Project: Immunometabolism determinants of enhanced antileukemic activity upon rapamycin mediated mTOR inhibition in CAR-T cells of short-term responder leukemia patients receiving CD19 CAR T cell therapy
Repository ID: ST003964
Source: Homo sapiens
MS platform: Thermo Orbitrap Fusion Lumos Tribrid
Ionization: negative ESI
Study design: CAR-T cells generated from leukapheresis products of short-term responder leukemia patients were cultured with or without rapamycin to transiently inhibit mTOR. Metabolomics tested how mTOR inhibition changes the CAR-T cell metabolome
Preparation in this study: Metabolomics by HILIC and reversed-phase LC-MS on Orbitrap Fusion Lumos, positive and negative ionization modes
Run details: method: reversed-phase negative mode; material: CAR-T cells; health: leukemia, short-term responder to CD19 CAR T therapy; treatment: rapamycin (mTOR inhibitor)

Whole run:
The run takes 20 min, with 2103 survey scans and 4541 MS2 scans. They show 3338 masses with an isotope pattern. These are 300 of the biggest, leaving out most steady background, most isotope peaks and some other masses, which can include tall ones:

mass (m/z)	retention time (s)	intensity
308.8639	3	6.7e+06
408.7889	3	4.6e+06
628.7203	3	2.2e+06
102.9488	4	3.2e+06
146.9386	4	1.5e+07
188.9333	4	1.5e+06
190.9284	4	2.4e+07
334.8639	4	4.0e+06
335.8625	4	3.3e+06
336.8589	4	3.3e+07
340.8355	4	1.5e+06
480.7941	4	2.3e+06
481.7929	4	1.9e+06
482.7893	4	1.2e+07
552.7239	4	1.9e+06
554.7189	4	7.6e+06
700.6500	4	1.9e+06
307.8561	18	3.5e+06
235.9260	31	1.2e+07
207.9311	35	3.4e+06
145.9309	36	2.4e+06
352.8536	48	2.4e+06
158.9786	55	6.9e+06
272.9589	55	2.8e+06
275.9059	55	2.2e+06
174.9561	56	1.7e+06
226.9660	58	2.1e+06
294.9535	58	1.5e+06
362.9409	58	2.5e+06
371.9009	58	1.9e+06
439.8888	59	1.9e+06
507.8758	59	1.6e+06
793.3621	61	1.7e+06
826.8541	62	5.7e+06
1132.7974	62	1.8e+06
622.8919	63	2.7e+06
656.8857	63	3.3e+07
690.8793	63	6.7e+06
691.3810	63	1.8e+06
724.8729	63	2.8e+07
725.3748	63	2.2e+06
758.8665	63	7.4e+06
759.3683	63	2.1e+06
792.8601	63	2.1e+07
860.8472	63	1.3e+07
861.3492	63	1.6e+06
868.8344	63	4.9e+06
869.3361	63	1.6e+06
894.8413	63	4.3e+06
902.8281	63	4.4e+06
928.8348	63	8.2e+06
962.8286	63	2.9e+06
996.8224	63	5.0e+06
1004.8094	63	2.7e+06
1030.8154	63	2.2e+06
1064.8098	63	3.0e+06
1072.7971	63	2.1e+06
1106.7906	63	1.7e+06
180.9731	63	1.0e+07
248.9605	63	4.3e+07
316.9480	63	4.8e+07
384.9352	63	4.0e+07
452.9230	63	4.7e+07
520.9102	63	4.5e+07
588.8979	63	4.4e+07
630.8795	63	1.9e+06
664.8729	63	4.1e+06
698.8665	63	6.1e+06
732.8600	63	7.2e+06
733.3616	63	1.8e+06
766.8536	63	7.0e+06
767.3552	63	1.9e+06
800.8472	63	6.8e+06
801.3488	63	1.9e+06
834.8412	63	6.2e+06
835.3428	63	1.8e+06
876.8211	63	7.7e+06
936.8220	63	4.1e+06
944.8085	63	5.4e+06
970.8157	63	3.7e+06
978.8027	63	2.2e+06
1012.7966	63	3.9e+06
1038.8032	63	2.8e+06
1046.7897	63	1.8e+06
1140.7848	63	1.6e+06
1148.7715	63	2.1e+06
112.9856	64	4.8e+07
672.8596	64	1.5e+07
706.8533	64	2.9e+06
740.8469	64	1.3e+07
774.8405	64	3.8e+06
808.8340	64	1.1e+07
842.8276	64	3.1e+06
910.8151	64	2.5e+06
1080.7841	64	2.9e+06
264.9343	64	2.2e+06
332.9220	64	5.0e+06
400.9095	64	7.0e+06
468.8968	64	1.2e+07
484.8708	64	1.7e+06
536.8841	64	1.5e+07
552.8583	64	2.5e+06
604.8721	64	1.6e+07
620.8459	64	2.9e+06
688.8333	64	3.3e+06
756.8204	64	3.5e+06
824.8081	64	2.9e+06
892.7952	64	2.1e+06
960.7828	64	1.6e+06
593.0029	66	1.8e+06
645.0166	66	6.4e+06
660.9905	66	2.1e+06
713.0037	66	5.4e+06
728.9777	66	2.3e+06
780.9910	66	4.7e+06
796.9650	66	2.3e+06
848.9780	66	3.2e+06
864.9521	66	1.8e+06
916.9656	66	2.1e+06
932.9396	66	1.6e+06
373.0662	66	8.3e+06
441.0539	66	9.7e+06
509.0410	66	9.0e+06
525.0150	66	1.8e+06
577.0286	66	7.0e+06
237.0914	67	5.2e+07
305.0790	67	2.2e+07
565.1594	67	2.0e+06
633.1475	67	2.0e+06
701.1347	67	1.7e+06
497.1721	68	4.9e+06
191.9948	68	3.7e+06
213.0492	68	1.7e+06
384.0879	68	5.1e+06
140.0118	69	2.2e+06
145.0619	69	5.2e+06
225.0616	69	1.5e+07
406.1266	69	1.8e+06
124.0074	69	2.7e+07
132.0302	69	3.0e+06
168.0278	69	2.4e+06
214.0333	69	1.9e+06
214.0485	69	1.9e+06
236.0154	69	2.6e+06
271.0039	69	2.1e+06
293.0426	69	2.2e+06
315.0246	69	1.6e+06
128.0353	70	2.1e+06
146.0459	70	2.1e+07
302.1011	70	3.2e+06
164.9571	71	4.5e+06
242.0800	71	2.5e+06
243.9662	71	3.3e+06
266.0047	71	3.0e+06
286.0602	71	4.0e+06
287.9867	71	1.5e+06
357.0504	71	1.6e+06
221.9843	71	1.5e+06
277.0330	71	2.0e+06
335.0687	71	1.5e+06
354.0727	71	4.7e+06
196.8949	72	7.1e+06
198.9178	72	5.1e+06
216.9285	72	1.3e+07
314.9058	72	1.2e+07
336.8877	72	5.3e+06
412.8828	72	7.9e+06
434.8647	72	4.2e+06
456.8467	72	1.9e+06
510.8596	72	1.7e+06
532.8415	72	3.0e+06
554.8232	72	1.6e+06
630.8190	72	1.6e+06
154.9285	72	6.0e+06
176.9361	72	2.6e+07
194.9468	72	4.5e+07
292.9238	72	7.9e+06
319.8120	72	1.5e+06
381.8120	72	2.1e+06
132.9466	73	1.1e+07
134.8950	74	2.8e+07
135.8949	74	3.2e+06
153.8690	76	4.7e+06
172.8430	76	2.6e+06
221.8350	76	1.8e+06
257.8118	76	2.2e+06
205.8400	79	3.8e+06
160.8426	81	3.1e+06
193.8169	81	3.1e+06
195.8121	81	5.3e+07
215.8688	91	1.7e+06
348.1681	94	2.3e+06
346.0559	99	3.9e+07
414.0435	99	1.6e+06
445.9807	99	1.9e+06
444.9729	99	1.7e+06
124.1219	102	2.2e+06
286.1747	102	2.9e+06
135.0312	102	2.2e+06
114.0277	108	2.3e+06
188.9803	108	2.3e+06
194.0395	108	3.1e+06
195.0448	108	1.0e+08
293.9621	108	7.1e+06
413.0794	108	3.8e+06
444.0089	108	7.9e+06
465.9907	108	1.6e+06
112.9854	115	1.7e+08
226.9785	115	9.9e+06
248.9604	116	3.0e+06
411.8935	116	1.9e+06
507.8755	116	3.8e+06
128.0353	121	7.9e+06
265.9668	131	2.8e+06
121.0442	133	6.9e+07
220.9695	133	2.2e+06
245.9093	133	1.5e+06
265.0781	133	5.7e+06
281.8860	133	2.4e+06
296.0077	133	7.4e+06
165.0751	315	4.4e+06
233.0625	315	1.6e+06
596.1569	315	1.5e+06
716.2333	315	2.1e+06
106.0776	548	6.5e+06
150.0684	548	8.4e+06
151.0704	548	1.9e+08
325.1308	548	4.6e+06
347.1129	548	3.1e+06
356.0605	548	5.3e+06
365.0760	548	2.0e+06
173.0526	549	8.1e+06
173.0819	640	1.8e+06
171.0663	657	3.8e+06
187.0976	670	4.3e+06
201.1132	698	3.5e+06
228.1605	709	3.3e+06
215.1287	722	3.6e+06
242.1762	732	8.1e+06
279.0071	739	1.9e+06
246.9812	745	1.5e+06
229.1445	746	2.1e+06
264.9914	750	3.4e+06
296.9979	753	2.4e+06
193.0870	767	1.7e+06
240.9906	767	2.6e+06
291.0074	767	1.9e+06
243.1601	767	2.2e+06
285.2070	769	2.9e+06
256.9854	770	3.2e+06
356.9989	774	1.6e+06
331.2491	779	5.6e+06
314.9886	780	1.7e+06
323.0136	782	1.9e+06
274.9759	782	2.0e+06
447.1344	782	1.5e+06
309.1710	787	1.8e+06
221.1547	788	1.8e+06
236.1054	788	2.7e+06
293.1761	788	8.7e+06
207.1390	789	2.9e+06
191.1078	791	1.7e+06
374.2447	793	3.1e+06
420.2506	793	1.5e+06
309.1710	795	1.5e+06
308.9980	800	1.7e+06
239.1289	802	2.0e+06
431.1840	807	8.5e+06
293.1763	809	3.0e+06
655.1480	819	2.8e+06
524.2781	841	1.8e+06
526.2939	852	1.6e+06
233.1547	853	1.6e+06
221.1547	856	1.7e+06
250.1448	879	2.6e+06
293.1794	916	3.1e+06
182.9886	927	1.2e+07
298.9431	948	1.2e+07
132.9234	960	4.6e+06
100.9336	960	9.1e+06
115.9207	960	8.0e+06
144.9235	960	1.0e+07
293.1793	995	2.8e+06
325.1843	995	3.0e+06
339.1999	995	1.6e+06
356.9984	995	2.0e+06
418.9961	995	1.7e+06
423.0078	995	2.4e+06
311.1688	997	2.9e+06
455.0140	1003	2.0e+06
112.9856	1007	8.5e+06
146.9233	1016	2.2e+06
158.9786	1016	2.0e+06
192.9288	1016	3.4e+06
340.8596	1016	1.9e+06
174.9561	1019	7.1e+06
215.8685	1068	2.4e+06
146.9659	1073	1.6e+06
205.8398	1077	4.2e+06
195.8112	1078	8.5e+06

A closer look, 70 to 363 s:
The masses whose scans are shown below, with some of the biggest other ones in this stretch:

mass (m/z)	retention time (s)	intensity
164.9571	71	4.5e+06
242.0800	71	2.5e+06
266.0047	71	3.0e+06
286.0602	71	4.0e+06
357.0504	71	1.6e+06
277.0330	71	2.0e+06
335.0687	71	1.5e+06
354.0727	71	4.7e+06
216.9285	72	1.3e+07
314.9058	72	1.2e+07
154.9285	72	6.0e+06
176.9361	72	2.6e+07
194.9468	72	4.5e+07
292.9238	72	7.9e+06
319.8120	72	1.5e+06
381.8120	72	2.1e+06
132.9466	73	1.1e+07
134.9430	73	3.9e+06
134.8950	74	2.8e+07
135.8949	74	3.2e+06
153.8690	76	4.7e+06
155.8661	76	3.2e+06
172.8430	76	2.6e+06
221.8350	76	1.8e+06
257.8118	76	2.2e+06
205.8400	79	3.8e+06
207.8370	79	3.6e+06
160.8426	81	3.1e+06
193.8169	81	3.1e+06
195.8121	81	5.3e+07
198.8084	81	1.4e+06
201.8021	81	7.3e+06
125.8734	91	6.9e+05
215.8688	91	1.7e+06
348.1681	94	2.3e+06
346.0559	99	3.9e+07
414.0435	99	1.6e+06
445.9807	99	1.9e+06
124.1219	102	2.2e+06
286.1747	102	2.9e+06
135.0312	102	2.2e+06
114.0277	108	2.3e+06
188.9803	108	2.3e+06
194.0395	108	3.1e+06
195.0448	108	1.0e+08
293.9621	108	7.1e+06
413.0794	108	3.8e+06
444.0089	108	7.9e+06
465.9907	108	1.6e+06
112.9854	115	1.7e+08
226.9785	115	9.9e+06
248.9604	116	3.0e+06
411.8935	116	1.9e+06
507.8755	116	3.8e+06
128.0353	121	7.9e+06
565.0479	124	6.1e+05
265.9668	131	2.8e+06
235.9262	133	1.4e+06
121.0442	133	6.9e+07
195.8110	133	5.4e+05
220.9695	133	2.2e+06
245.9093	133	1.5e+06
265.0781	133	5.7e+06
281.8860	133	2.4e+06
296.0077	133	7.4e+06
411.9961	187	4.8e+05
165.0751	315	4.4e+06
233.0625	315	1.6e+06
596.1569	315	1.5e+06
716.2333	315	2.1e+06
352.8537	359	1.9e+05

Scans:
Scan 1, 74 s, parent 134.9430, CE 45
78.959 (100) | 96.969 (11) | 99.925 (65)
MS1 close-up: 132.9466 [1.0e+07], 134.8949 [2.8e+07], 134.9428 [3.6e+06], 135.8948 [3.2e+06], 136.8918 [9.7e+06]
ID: Reads as inorganic or metal-containing ion. The spectrum may be mixed.

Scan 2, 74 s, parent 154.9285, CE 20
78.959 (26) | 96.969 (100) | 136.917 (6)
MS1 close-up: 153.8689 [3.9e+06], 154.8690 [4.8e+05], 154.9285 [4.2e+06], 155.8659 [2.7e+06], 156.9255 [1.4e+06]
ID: Reads as inorganic or metal-containing ion.

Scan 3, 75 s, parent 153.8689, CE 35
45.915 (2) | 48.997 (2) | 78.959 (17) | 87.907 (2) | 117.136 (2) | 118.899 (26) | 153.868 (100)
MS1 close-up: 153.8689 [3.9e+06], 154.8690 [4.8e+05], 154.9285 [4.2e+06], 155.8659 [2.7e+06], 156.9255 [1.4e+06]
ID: Reads as inorganic or metal-containing ion.

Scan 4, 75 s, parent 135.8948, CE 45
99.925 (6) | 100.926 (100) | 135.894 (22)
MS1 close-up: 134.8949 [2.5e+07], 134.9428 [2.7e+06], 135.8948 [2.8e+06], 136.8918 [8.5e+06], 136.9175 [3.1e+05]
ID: Reads as inorganic or metal-containing ion. This scan alone may not settle the call.

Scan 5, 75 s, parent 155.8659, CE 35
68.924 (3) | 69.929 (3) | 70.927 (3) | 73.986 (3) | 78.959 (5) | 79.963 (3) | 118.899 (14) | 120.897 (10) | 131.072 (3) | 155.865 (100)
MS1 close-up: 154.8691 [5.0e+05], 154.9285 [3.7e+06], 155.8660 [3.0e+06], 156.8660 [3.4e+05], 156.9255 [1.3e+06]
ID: Reads as inorganic or metal-containing ion.

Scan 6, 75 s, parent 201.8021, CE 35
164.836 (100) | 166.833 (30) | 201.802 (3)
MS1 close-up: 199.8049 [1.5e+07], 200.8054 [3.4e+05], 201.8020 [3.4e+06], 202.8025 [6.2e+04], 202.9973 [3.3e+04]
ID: Reads as inorganic or metal-containing ion.

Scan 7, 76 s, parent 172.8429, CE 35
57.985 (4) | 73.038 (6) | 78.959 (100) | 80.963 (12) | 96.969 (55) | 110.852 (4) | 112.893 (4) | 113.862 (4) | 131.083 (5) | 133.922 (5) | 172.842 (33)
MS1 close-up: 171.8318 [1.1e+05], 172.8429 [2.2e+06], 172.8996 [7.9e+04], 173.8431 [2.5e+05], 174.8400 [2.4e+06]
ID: Reads as inorganic or metal-containing ion.

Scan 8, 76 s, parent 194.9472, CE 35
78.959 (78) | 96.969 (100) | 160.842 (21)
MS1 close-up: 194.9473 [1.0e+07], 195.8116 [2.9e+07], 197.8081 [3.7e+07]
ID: Reads as inorganic or metal-containing ion.

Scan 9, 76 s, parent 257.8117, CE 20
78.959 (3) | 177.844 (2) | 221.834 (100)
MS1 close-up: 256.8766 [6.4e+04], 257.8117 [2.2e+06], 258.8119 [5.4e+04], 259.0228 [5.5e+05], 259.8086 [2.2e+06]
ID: Reads as inorganic or metal-containing ion.

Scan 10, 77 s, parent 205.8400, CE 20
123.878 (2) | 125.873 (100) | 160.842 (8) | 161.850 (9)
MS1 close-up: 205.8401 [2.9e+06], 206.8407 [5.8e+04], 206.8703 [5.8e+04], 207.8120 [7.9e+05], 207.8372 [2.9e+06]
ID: Reads as inorganic or metal-containing ion.

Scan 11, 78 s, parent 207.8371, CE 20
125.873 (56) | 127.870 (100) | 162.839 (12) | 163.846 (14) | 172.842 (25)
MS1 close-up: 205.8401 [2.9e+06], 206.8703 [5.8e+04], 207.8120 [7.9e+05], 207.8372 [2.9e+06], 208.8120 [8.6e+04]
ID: Reads as inorganic or metal-containing ion.

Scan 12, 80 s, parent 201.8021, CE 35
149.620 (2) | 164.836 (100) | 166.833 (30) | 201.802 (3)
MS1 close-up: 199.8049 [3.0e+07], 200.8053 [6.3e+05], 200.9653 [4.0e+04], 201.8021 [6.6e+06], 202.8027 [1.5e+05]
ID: Reads as inorganic or metal-containing ion. This scan alone may not settle the call.

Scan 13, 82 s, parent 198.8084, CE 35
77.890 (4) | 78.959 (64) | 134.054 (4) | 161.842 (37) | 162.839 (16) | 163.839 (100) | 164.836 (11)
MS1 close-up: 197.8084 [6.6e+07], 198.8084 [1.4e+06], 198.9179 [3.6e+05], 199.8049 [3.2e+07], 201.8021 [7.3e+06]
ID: Reads as inorganic or metal-containing ion.

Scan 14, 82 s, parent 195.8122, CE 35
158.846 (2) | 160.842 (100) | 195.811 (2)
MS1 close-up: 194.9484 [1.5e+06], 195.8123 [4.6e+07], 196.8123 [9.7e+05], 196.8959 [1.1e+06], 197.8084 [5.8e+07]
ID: Reads as inorganic or metal-containing ion.

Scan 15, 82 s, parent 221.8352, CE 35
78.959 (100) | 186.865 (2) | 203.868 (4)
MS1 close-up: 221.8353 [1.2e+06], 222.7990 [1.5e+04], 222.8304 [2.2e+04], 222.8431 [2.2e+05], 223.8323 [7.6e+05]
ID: Reads as inorganic or metal-containing ion.

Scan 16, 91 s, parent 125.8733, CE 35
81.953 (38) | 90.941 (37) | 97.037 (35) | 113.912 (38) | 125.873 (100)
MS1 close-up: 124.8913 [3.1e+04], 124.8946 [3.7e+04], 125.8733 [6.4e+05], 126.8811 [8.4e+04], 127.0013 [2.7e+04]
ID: Reads as inorganic or metal-containing ion.

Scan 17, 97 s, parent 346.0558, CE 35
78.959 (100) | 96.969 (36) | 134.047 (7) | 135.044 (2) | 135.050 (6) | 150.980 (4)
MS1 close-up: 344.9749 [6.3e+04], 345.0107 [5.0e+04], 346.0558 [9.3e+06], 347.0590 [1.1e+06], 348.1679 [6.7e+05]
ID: [M-H]-, C10H14N5O7P, Nc1ncnc2c1ncn2C1OC(COP(=O)(O)O)C(O)C1O, adenosine 5'-monophosphate [level 2] The spectrum does not separate it from 2'-Deoxyguanosine 5'-monophosphate (Nc1nc(=O)c2ncn(C3CC(O)C(COP(=O)(O)O)O3)c2[nH]1). Compound class: Nucleosides, nucleotides, and analogues / Purine nucleotides.
Annotated peaks:
  150.980 C3H4O5P-
  134.047 C5H4N5-
  96.969 H2O4P-
  78.959 O3P-

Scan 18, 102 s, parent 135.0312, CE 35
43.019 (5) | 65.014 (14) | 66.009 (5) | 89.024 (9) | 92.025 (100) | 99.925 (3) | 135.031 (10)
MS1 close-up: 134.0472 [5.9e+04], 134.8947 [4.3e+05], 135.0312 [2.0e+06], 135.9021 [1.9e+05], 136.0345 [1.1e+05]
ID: The ion is C5H3N4O-. Class: Imidazopyrimidines.
Annotated peaks:
  135.031 precursor
  92.025 C4H2N3- (HNCO lost)
  65.014 C3HN2- (C2H2N2O lost)

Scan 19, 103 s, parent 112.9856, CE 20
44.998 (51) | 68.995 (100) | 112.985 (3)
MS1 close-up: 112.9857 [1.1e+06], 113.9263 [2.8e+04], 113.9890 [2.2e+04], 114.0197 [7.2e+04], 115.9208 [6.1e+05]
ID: Likely Trifluoroacetic acid, O=C(O)C(F)(F)F (C2HF3O2, [M-H]-). Class: Carboxylic acids and derivatives.
Annotated peaks:
  112.985 precursor
  68.995 CF3- (CO2 lost)
Chance of each structure for C2HF3O2 [M-H]-:
  Trifluoroacetic acid, O=C(O)C(F)(F)F (0.81)
  other (0.19)

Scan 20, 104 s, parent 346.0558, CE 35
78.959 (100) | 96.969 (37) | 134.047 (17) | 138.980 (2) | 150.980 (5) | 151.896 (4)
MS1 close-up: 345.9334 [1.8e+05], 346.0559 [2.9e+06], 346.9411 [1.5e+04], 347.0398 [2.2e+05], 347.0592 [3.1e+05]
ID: Neutral formula C10H14N5O7P ([M-H]-); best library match adenosine 5'-monophosphate, SMILES Nc1ncnc2c1ncn2C1OC(COP(=O)(O)O)C(O)C1O. Alternative with the same formula: 2'-Deoxyguanosine 5'-monophosphate (Nc1nc(=O)c2ncn(C3CC(O)C(COP(=O)(O)O)O3)c2[nH]1). (Nucleosides, nucleotides, and analogues / Purine nucleotides).
Annotated peaks:
  150.980 C3H4O5P-
  138.980 C2H4O5P-
  134.047 C5H4N5-
  96.969 H2O4P-
  78.959 O3P-

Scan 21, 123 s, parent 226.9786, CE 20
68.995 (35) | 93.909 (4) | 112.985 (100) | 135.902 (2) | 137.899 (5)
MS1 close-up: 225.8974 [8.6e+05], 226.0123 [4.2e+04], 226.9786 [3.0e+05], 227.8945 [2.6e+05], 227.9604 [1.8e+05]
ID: This mass peaks at the same time as that of scan 19, and the two masses fit one molecule, C2HF3O2, as [M-H]- there and [2M-H]- here. So this ion is probably C4HF6O4-.
Annotated peaks:
  112.985 C2F3O2-
  68.995 CF3-

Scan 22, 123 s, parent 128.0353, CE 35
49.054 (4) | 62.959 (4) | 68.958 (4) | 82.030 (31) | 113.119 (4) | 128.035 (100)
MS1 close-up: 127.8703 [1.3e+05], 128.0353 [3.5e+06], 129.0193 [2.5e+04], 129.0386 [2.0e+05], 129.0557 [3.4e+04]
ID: The ion is C5H6NO3-.
Annotated peaks:
  128.035 precursor
  82.030 C4H4NO- (CH2O2 lost)

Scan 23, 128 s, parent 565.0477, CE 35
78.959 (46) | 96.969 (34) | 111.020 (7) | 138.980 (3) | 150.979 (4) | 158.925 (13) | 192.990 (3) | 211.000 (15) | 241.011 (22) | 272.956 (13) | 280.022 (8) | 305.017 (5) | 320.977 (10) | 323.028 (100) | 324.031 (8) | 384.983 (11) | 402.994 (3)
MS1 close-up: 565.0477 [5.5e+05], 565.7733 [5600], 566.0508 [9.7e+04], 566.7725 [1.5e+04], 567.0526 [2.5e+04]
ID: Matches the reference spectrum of Uridine diphosphate glucose. Formula C15H24N2O17P2, ion [M-H]-, structure O=c1nc(O)ccn1C1OC(COP(=O)(O)OP(=O)(O)OC2OC(CO)C(O)C(O)C2O)C(O)C1O. Regioisomers cannot be ruled out by MS2. Class: Nucleosides, nucleotides, and analogues / Pyrimidine nucleotides.
Annotated peaks:
  402.994 C9H13N2O12P2-
  384.983 C9H11N2O11P2-
  323.028 C9H12N2O9P-
  320.977 C6H11O11P2-
  305.017 C9H10N2O8P-
  280.022 C8H11NO8P-
  272.956 C5H7O9P2-
  241.011 C6H10O8P-
  211.000 C5H8O7P-
  192.990 C5H6O6P-
  150.979 C3H4O5P-
  138.980 C2H4O5P-
  111.020 C4H3N2O2-
  96.969 H2O4P-
  78.959 O3P-

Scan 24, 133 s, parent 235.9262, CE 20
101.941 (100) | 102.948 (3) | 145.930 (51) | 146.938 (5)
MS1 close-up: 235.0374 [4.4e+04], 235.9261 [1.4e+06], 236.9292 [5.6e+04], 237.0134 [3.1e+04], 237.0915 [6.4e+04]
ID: Reads as inorganic or metal-containing ion.

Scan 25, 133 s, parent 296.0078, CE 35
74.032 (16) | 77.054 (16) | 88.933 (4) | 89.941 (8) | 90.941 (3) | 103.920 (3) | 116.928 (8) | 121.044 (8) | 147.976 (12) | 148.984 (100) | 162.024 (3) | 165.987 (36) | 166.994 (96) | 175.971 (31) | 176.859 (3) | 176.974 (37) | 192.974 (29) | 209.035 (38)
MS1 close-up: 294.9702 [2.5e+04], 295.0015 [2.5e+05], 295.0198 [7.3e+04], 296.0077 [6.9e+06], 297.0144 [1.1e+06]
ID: Reads as inorganic or metal-containing ion. This scan alone may not settle the call.

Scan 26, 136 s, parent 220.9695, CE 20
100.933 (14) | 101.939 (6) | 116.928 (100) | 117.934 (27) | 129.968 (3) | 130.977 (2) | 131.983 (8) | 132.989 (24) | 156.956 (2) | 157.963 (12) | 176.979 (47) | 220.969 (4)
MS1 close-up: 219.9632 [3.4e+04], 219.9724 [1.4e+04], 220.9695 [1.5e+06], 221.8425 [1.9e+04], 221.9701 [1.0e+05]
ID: Reads as inorganic or metal-containing ion.

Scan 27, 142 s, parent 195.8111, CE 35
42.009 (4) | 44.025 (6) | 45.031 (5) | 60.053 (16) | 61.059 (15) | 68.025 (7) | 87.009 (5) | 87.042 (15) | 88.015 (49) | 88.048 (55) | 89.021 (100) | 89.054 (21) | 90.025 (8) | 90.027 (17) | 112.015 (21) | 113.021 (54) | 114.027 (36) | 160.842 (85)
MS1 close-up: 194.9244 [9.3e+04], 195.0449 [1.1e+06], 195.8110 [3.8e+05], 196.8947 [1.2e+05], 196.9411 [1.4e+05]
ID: Formula: undetermined. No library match.

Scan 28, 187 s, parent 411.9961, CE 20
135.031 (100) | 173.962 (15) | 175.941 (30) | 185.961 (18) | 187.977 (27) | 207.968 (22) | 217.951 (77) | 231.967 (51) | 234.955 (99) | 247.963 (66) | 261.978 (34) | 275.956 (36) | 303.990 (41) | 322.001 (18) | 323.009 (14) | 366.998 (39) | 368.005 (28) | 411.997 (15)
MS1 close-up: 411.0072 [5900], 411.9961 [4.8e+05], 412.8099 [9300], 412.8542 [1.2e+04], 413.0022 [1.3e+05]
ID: Losses from the precursor: CO2 to 368.005. Formula: undetermined. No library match.

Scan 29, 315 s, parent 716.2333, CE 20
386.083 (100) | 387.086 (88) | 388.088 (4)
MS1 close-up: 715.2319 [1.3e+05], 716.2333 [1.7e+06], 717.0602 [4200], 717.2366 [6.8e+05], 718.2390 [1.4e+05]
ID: Level 4: C31H36FN7O12 | [M-H]-.

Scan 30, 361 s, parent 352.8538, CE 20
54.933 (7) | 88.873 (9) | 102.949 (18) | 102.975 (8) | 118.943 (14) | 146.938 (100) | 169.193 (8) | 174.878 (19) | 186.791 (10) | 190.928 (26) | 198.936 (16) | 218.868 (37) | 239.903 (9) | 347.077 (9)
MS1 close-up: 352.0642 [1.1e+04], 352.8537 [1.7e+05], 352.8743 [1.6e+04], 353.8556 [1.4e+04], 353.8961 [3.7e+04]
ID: Reads as inorganic or metal-containing ion.

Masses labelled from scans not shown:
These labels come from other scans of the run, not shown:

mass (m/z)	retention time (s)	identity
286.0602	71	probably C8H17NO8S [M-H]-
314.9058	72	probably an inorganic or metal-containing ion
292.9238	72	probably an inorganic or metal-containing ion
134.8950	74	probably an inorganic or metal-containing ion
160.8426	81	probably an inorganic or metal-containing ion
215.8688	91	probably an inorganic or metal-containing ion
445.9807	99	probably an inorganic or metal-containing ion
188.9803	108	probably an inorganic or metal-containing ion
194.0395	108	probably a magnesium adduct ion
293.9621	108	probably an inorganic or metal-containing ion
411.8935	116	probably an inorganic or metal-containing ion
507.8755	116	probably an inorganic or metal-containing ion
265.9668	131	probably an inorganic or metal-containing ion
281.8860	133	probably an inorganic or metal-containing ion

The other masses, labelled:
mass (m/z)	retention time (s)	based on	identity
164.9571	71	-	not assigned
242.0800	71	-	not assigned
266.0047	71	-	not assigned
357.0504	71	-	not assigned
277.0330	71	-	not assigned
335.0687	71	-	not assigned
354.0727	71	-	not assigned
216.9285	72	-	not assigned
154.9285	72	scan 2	probably an inorganic or metal-containing ion
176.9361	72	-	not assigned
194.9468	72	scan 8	probably an inorganic or metal-containing ion
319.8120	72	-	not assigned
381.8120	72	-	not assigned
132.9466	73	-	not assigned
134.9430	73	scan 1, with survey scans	probably an isotope peak of 132.9466
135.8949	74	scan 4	probably an inorganic or metal-containing ion
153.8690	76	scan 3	probably an inorganic or metal-containing ion
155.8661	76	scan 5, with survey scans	probably an isotope peak of 153.8690
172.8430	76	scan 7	probably an inorganic or metal-containing ion
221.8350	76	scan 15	probably an inorganic or metal-containing ion
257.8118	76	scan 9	probably an inorganic or metal-containing ion
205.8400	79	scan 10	probably an inorganic or metal-containing ion
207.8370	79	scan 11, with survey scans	probably an isotope peak of 205.8400
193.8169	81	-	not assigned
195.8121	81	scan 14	probably an inorganic or metal-containing ion
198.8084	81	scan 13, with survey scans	probably an isotope peak of 197.8083
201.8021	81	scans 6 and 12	probably an inorganic or metal-containing ion
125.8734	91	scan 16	probably an inorganic or metal-containing ion
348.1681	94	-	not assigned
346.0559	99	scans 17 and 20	putatively adenosine 5'-monophosphate or an isomer, C10H14N5O7P [M-H]-
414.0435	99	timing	probably [M-H+HCOONa]- of the molecule that gives 346.0559 (putatively adenosine 5'-monophosphate or an isomer)
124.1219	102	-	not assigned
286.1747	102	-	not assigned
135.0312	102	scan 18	C5H3N4O-
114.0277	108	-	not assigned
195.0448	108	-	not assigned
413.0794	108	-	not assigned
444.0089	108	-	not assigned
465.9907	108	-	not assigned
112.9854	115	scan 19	likely Trifluoroacetic acid, C2HF3O2 [M-H]-, usually a lab contaminant
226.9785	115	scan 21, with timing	probably [2M-H]- of the molecule that gives 112.9854 (likely Trifluoroacetic acid), usually a lab contaminant
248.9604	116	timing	probably [2M+Na-2H]- of the molecule that gives 112.9854 (likely Trifluoroacetic acid), usually a lab contaminant
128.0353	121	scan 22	C5H6NO3-
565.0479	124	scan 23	putatively Uridine diphosphate glucose or an isomer, C15H24N2O17P2 [M-H]-
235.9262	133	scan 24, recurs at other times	probably an inorganic or metal-containing ion (perhaps background, or a peak's tail)
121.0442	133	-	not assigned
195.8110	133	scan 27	not assigned
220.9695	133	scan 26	probably an inorganic or metal-containing ion
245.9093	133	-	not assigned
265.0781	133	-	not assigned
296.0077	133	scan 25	probably an inorganic or metal-containing ion
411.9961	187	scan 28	not assigned
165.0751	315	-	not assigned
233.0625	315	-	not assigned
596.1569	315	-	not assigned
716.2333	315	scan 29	probably C31H36FN7O12 [M-H]-
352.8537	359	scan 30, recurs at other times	probably an inorganic or metal-containing ion (perhaps background, or a peak's tail)

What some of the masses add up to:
- At 99 s, 2 masses probably come from one molecule, putatively adenosine 5'-monophosphate or an isomer (C10H14N5O7P): 346.0559 [M-H]- and 414.0435 [M-H+HCOONa]-.
- At 115 s, 3 masses probably come from one molecule, likely Trifluoroacetic acid (C2HF3O2), usually a lab contaminant: 112.9854 [M-H]-, 226.9785 [2M-H]- and 248.9604 [2M+Na-2H]-.